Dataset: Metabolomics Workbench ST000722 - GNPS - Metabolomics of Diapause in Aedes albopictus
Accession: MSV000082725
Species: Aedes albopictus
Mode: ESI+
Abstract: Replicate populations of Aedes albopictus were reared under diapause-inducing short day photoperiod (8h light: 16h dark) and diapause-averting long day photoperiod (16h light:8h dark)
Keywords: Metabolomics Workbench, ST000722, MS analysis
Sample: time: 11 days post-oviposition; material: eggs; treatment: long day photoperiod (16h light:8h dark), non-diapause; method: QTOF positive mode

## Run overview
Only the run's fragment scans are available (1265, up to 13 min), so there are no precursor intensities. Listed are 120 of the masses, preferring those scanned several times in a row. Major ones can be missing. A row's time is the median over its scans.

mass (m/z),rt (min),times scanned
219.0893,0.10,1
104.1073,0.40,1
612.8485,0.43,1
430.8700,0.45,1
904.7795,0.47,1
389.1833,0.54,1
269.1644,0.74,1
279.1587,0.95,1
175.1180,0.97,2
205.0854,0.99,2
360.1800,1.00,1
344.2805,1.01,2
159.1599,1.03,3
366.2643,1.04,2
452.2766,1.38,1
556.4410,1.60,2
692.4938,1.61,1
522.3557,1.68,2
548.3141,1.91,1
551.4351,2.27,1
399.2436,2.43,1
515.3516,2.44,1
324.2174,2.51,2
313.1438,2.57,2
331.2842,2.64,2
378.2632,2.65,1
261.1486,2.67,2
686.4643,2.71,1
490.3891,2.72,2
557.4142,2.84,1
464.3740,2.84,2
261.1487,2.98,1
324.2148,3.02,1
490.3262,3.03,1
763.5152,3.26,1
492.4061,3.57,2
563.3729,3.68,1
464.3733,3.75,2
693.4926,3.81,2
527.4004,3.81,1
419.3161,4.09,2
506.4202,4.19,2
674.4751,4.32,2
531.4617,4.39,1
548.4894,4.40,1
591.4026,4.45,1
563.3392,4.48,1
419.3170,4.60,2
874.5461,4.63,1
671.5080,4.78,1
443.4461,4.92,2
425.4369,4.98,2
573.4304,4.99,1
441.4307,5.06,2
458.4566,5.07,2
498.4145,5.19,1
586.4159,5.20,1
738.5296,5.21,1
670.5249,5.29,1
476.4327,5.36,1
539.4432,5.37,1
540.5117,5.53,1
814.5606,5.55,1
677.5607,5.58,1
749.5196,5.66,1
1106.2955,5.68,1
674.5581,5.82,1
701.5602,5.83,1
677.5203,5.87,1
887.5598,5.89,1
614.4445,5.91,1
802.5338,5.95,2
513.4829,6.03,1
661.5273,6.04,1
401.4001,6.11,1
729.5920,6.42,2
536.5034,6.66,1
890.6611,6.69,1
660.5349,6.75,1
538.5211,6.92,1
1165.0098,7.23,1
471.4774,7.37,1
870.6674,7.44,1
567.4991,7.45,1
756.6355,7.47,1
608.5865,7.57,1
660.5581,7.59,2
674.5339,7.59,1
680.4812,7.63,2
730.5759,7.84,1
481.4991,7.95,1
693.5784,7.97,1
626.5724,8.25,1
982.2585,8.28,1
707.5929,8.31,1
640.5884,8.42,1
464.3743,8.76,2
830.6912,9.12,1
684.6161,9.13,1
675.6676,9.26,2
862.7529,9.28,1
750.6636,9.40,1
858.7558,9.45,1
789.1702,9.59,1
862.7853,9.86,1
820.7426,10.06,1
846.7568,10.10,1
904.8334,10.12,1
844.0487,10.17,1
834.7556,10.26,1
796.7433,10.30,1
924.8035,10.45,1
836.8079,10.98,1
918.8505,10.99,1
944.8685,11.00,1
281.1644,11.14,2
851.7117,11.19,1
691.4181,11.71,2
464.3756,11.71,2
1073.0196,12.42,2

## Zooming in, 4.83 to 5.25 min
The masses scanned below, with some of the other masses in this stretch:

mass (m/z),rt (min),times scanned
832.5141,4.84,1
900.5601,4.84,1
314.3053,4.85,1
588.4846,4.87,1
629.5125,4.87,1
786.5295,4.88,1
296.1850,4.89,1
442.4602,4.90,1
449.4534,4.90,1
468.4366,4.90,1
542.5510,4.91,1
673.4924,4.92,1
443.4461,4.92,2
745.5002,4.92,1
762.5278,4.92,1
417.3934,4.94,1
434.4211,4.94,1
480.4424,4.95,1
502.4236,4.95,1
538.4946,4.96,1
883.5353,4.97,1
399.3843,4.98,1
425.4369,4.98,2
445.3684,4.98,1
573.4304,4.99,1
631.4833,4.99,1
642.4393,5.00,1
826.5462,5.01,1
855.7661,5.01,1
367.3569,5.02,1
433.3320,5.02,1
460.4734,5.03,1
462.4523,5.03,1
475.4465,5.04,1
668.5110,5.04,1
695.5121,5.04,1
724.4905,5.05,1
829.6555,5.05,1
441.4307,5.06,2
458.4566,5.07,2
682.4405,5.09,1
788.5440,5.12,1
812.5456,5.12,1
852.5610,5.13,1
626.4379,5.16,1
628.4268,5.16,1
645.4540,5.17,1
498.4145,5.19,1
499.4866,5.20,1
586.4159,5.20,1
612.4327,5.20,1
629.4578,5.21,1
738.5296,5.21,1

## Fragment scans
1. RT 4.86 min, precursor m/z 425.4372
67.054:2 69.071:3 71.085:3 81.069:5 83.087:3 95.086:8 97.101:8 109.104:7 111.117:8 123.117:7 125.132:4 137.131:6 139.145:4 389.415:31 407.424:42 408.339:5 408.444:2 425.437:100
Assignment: Composition C28H57O2+; not identified further. (p = 0.99). Likely class: Fatty Acyls.
Peak assignments:
  425.437 precursor
  407.424 C28H55O+ loss of H2O
  389.415 C28H53+ loss of 2 H2O
  137.131 C10H17+
  125.132 C9H17+
  123.117 C9H15+
  111.117 C8H15+
  97.101 C7H13+
  95.086 C7H11+
  81.069 C6H9+
  71.085 C5H11+
  69.071 C5H9+
  67.054 C5H7+

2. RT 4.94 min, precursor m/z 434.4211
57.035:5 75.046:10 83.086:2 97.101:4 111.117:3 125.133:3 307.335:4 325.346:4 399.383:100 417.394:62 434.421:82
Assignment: Likely formula C25H52O4 ([M+NH4]+, ion C25H56NO4+). (p = 0.99).
Peak assignments:
  434.421 precursor
  417.394 C25H53O4+ loss of NH3
  399.383 C25H51O3+ loss of H2O + NH3
  325.346 C22H45O+
  97.101 C7H13+
Possible structures for C25H52O4 [M+NH4]+ (probability):
  3-[(2R)-2-hydroxydocosoxy]propane-1,2-diol, CCCCCCCCCCCCCCCCCCCCC(O)COCC(O)CO, p=0.45
  none of these, p=0.55

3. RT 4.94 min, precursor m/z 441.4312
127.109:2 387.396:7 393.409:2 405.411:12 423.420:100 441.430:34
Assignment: Composition C28H57O3+; not identified further. (p = 1.00). Likely class: Fatty Acyls.
Peak assignments:
  441.430 precursor
  423.420 C28H55O2+ loss of H2O
  405.411 C28H53O+ loss of 2 H2O
  387.396 C28H51+ loss of 3 H2O

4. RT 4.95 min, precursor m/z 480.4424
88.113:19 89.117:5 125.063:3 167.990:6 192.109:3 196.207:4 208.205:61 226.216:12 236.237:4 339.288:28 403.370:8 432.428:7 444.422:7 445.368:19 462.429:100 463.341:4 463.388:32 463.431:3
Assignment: Tentatively the lipid Cer 30:2;O2 (C30H57NO3, [M+H]+). (p = 0.59).
Peak assignments:
  462.429 C30H56NO2+ loss of H2O
  444.422 C30H54NO+ loss of 2 H2O
  339.288 C21H39O3+
  226.216 C14H28NO+
  208.205 C14H26N+
  196.207 C13H26N+
  88.113 C5H14N+

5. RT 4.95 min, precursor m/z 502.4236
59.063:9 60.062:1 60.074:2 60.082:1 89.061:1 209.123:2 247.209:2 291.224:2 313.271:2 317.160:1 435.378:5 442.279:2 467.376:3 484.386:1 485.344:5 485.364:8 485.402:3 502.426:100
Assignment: Appears at about the same time as scan 4, and together they fit one molecule, C30H57NO3, as [M+H]+ there and [M+Na]+ here. The ion is then C30H57NNaO3+.

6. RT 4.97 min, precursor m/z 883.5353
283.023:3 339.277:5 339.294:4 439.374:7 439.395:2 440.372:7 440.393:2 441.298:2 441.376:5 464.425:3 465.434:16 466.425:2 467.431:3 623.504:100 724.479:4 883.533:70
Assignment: Ion formula probably C47H80O13P+. This ion alone may not settle the call. (p = 0.76)

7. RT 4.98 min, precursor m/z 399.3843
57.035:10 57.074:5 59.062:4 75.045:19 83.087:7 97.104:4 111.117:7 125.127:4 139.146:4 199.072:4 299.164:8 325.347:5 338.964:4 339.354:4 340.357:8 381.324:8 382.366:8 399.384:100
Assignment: Tentatively the lipid MG O-22:1 (C25H50O3, [M+H]+).

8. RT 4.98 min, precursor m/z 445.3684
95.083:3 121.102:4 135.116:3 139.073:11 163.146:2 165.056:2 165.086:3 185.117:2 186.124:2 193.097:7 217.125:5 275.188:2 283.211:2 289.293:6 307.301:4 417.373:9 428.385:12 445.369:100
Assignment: Composition C29H49O3+; not identified further. This scan alone may not settle the call.

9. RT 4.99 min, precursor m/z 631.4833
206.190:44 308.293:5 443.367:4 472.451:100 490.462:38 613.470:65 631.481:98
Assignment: Likely the lipid PE-Cer 32:2;O2 (C34H67N2O6P, [M+H]+). (p = 0.73).
Peak assignments:
  613.470 C34H66N2O5P+ loss of H2O
  490.462 C32H60NO2+
  472.451 C32H58NO+
  308.293 C20H38NO+
  206.190 C14H24N+

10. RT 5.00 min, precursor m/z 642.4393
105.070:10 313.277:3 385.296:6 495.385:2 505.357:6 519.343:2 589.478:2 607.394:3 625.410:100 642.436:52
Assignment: Ion formula probably C38H60NO7+. (p = 0.51).
Peak assignments:
  642.436 precursor
  625.410 C38H57O7+ loss of NH3
  385.296 C22H41O5+
  105.070 C8H9+
Possible structures for C38H56O7 [M+NH4]+ (probability):
  CCCCCCCCCCCCCCCC(=O)OCC(O)C1OC(c2ccc(C)cc2)OC2COC(c3ccc(C)cc3)OC21 (in silico), p=0.10
  none of these, p=0.90

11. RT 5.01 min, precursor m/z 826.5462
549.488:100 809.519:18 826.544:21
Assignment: Likely formula C41H77O13P ([M+NH4]+, ion C41H81NO13P+). (p = 0.82). Likely class: Glycerophospholipids.
Peak assignments:
  826.544 precursor
  809.519 C41H78O13P+ loss of NH3
  549.488 C35H65O4+

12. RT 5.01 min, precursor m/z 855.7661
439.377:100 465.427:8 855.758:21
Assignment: Comes out with scan 2, and together they fit one molecule, C25H52O4, as [M+NH4]+ there and [2M+Na]+ here. The ion is then C50H104NaO8+.

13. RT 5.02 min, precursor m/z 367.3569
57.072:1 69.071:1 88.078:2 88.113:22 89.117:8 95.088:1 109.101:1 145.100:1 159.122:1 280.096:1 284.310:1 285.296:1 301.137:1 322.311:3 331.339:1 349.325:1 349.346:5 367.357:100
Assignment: Ion formula probably C24H47O2+.

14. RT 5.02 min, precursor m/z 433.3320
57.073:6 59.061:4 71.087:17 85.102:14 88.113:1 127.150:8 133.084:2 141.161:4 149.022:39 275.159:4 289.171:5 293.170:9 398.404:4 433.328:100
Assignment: Ion formula probably C27H45O4+. This spectrum alone may not be enough to confirm it.

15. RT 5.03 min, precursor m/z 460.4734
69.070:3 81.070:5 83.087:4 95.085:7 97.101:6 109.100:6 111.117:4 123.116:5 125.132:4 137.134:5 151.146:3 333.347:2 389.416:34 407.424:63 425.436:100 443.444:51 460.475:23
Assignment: Likely formula C28H58O3 ([M+NH4]+, ion C28H62NO3+). (p = 0.86). Likely class: Fatty Acyls.
Peak assignments:
  460.475 precursor
  443.444 C28H59O3+ loss of NH3
  425.436 C28H57O2+ loss of H2O + NH3
  407.424 C28H55O+ loss of 2 H2O + NH3
  389.416 C28H53+
  123.116 C9H15+
  109.100 C8H13+
  97.101 C7H13+
  95.085 C7H11+
  81.070 C6H9+
Possible structures for C28H58O3 [M+NH4]+ (probability):
  OCCCCCCCCCCCCCCCCCCCCCCCCCCC(O)CO (in silico), p=0.09
  octacosane-1,3,27-triol, CC(O)CCCCCCCCCCCCCCCCCCCCCCCC(O)CCO, p=0.09
  none of these, p=0.82

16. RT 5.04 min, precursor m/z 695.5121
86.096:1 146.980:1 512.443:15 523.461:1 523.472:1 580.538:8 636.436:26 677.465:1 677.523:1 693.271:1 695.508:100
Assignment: Lipid SM 32:2;O2 (C37H73N2O6P, [M+Na]+); chains and positions are not fixed. (p = 0.96).
Peak assignments:
  695.508 precursor
  636.436 C34H64NNaO6P+ loss of C3H9N

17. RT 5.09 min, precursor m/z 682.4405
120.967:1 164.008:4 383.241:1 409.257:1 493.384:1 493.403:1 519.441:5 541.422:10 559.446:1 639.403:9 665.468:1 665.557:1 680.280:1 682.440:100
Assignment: Lipid PE 30:2 (C35H66NO8P, [M+Na]+); chains and positions are not fixed. (p = 0.92).
Peak assignments:
  682.440 precursor
  639.403 C33H61NaO8P+ loss of C2H5N
  164.008 C2H8NNaO4P+

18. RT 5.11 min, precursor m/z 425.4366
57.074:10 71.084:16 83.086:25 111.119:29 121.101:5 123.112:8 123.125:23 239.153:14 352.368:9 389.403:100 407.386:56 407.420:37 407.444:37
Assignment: Appears at about the same time as scan 15, and together they fit one molecule, C28H58O3, as [M+NH4]+ there and [M+H-H2O]+ here. Without that clue: Low-mass fragments fit 121.101 C9H13+, 83.086 C6H11+. No confident formula. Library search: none.

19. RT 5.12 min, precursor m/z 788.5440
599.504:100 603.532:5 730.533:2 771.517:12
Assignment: Lipid: PG 36:4 (C42H75O10P, [M+NH4]+). Sum composition; the individual chains are not resolved.
Peak assignments:
  771.517 C42H76O10P+ loss of NH3
  603.532 C39H71O4+
  599.504 C39H67O4+

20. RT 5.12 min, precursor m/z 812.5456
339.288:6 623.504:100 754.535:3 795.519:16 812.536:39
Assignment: [M+NH4]+ of PG 38:6, C44H75O10P (rule-based lipid annotation).
Peak assignments:
  812.536 precursor
  795.519 C44H76O10P+ loss of NH3
  339.288 C21H39O3+

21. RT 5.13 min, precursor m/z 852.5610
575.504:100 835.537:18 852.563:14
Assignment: Likely formula C43H79O13P ([M+NH4]+, ion C43H83NO13P+). (p = 0.88). Likely class: Glycerophospholipids. This scan alone may not settle the call.
Peak assignments:
  852.563 precursor
  835.537 C43H80O13P+ loss of NH3
  575.504 C37H67O4+

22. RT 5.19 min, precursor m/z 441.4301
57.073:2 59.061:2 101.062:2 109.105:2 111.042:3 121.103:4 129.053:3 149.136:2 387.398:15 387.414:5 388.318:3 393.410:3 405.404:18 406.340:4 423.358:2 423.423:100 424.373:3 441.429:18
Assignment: Ion formula probably C28H57O3+. This scan alone may not settle the call.

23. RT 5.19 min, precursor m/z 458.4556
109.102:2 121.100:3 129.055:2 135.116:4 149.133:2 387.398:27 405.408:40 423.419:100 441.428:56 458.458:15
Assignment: Likely formula C28H56O3 ([M+NH4]+, ion C28H60NO3+). (p = 0.98).
Peak assignments:
  458.458 precursor
  441.428 C28H57O3+ loss of NH3
  423.419 C28H55O2+ loss of H2O + NH3
  405.408 C28H53O+ loss of 2 H2O + NH3
  387.398 C28H51+

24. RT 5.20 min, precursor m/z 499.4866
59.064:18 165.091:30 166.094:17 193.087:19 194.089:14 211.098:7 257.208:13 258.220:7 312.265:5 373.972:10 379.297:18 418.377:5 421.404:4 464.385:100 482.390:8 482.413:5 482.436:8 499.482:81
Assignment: Ion formula probably C30H63N2O3+. This ion alone may not settle the call. Much of the strong signal is not assigned to this ion.

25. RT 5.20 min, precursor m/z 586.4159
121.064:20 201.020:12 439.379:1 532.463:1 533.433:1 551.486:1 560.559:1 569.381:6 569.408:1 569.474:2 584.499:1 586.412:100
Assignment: Likely formula C32H56O6S ([M+NH4]+, ion C32H60NO6S+). (p = 0.93). Likely class: Organic sulfuric acids and derivatives.
Peak assignments:
  586.412 precursor
  439.379 C27H51O4+
  201.020 C8H9O4S+
  121.064 C8H9O+
Possible structures for C32H56O6S [M+NH4]+ (probability):
  CCCCCCCCCCCCCCCCCCCCCCCC(=O)OCCc1ccc(OS(=O)(=O)O)cc1 (in silico), p=0.21
  none of these, p=0.79

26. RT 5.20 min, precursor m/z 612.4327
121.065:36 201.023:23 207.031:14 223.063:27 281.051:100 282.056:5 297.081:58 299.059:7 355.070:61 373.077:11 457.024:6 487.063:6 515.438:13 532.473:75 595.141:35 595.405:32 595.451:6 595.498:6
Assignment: Neutral losses: NH3 to 595.405, SO3 to 532.473. No confident formula. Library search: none.

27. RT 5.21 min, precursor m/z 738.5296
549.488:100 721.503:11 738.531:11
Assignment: Likely formula C38H73O10P ([M+NH4]+, ion C38H77NO10P+). (p = 0.94). Likely class: Glycerophospholipids.
Peak assignments:
  738.531 precursor
  721.503 C38H74O10P+ loss of NH3
  549.488 C35H65O4+

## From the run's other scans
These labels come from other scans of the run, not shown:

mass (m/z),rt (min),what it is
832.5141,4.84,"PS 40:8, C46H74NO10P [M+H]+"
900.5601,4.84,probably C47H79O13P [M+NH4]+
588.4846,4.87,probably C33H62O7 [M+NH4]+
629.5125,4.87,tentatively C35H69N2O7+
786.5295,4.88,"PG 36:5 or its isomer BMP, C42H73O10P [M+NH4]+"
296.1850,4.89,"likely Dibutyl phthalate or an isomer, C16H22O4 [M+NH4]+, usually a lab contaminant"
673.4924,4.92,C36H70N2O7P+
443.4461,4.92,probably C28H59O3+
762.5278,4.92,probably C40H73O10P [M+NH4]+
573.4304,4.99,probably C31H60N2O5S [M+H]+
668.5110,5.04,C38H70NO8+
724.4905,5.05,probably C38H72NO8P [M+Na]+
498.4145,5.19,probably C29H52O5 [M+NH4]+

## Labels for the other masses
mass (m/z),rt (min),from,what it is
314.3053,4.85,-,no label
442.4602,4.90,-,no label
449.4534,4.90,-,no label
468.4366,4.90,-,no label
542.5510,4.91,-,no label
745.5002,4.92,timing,probably [M+H]+ of the molecule that gives 762.5278 (C40H73O10P)
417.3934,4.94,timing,probably [M+H]+ of the molecule that gives 434.4211 (C25H52O4)
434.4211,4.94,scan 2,probably C25H52O4 [M+NH4]+
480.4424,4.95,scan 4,"tentatively Cer 30:2;O2, C30H57NO3 [M+H]+"
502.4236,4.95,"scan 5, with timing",probably [M+Na]+ of the molecule that gives 480.4424 (tentatively Cer 30:2;O2)
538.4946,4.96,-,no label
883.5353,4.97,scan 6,tentatively C47H80O13P+
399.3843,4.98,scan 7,"tentatively MG O-22:1, C25H50O3 [M+H]+"
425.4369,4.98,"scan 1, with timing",probably [M+H-H2O]+ of the molecule that gives 460.4734 (C28H58O3)
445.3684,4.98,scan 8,probably C29H49O3+
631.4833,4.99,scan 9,"likely PE-Cer 32:2;O2, C34H67N2O6P [M+H]+"
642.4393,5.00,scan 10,tentatively C38H60NO7+
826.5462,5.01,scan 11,probably C41H77O13P [M+NH4]+
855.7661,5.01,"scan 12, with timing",probably [2M+Na]+ of the molecule that gives 434.4211 (C25H52O4)
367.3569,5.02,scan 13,tentatively C24H47O2+
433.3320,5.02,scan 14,tentatively C27H45O4+
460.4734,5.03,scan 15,probably C28H58O3 [M+NH4]+
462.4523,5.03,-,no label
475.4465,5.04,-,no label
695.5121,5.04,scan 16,"SM 32:2;O2, C37H73N2O6P [M+Na]+"
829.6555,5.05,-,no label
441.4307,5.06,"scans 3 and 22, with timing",probably [M+H]+ of the molecule that gives 458.4566 (C28H56O3)
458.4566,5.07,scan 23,probably C28H56O3 [M+NH4]+
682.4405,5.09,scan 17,"PE 30:2, C35H66NO8P [M+Na]+"
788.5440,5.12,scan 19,"PG 36:4 or its isomer BMP, C42H75O10P [M+NH4]+"
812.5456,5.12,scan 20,"PG 38:6 or its isomer BMP, C44H75O10P [M+NH4]+"
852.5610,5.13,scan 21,probably C43H79O13P [M+NH4]+
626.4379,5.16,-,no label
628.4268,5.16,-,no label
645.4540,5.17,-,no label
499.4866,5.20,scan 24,tentatively C30H63N2O3+ (the spectrum may be mixed)
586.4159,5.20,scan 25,probably C32H56O6S [M+NH4]+
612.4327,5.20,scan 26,no label
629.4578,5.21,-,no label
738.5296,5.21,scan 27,probably C38H73O10P [M+NH4]+

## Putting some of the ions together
- At 4.92 min, 2 masses probably come from one molecule, C40H73O10P: 762.5278 [M+NH4]+ and 745.5002 [M+H]+.
- At 4.94 min, 3 masses probably come from one molecule, C25H52O4: 434.4211 [M+NH4]+, 417.3934 [M+H]+ and 855.7661 [2M+Na]+.
- At 4.95 min, 2 masses probably come from one molecule, tentatively Cer 30:2;O2 (C30H57NO3): 480.4424 [M+H]+ and 502.4236 [M+Na]+.
- At 5.03 min, 2 masses probably come from one molecule, C28H58O3: 460.4734 [M+NH4]+ and 425.4369 [M+H-H2O]+.
- At 5.07 min, 2 masses probably come from one molecule, C28H56O3: 458.4566 [M+NH4]+ and 441.4307 [M+H]+.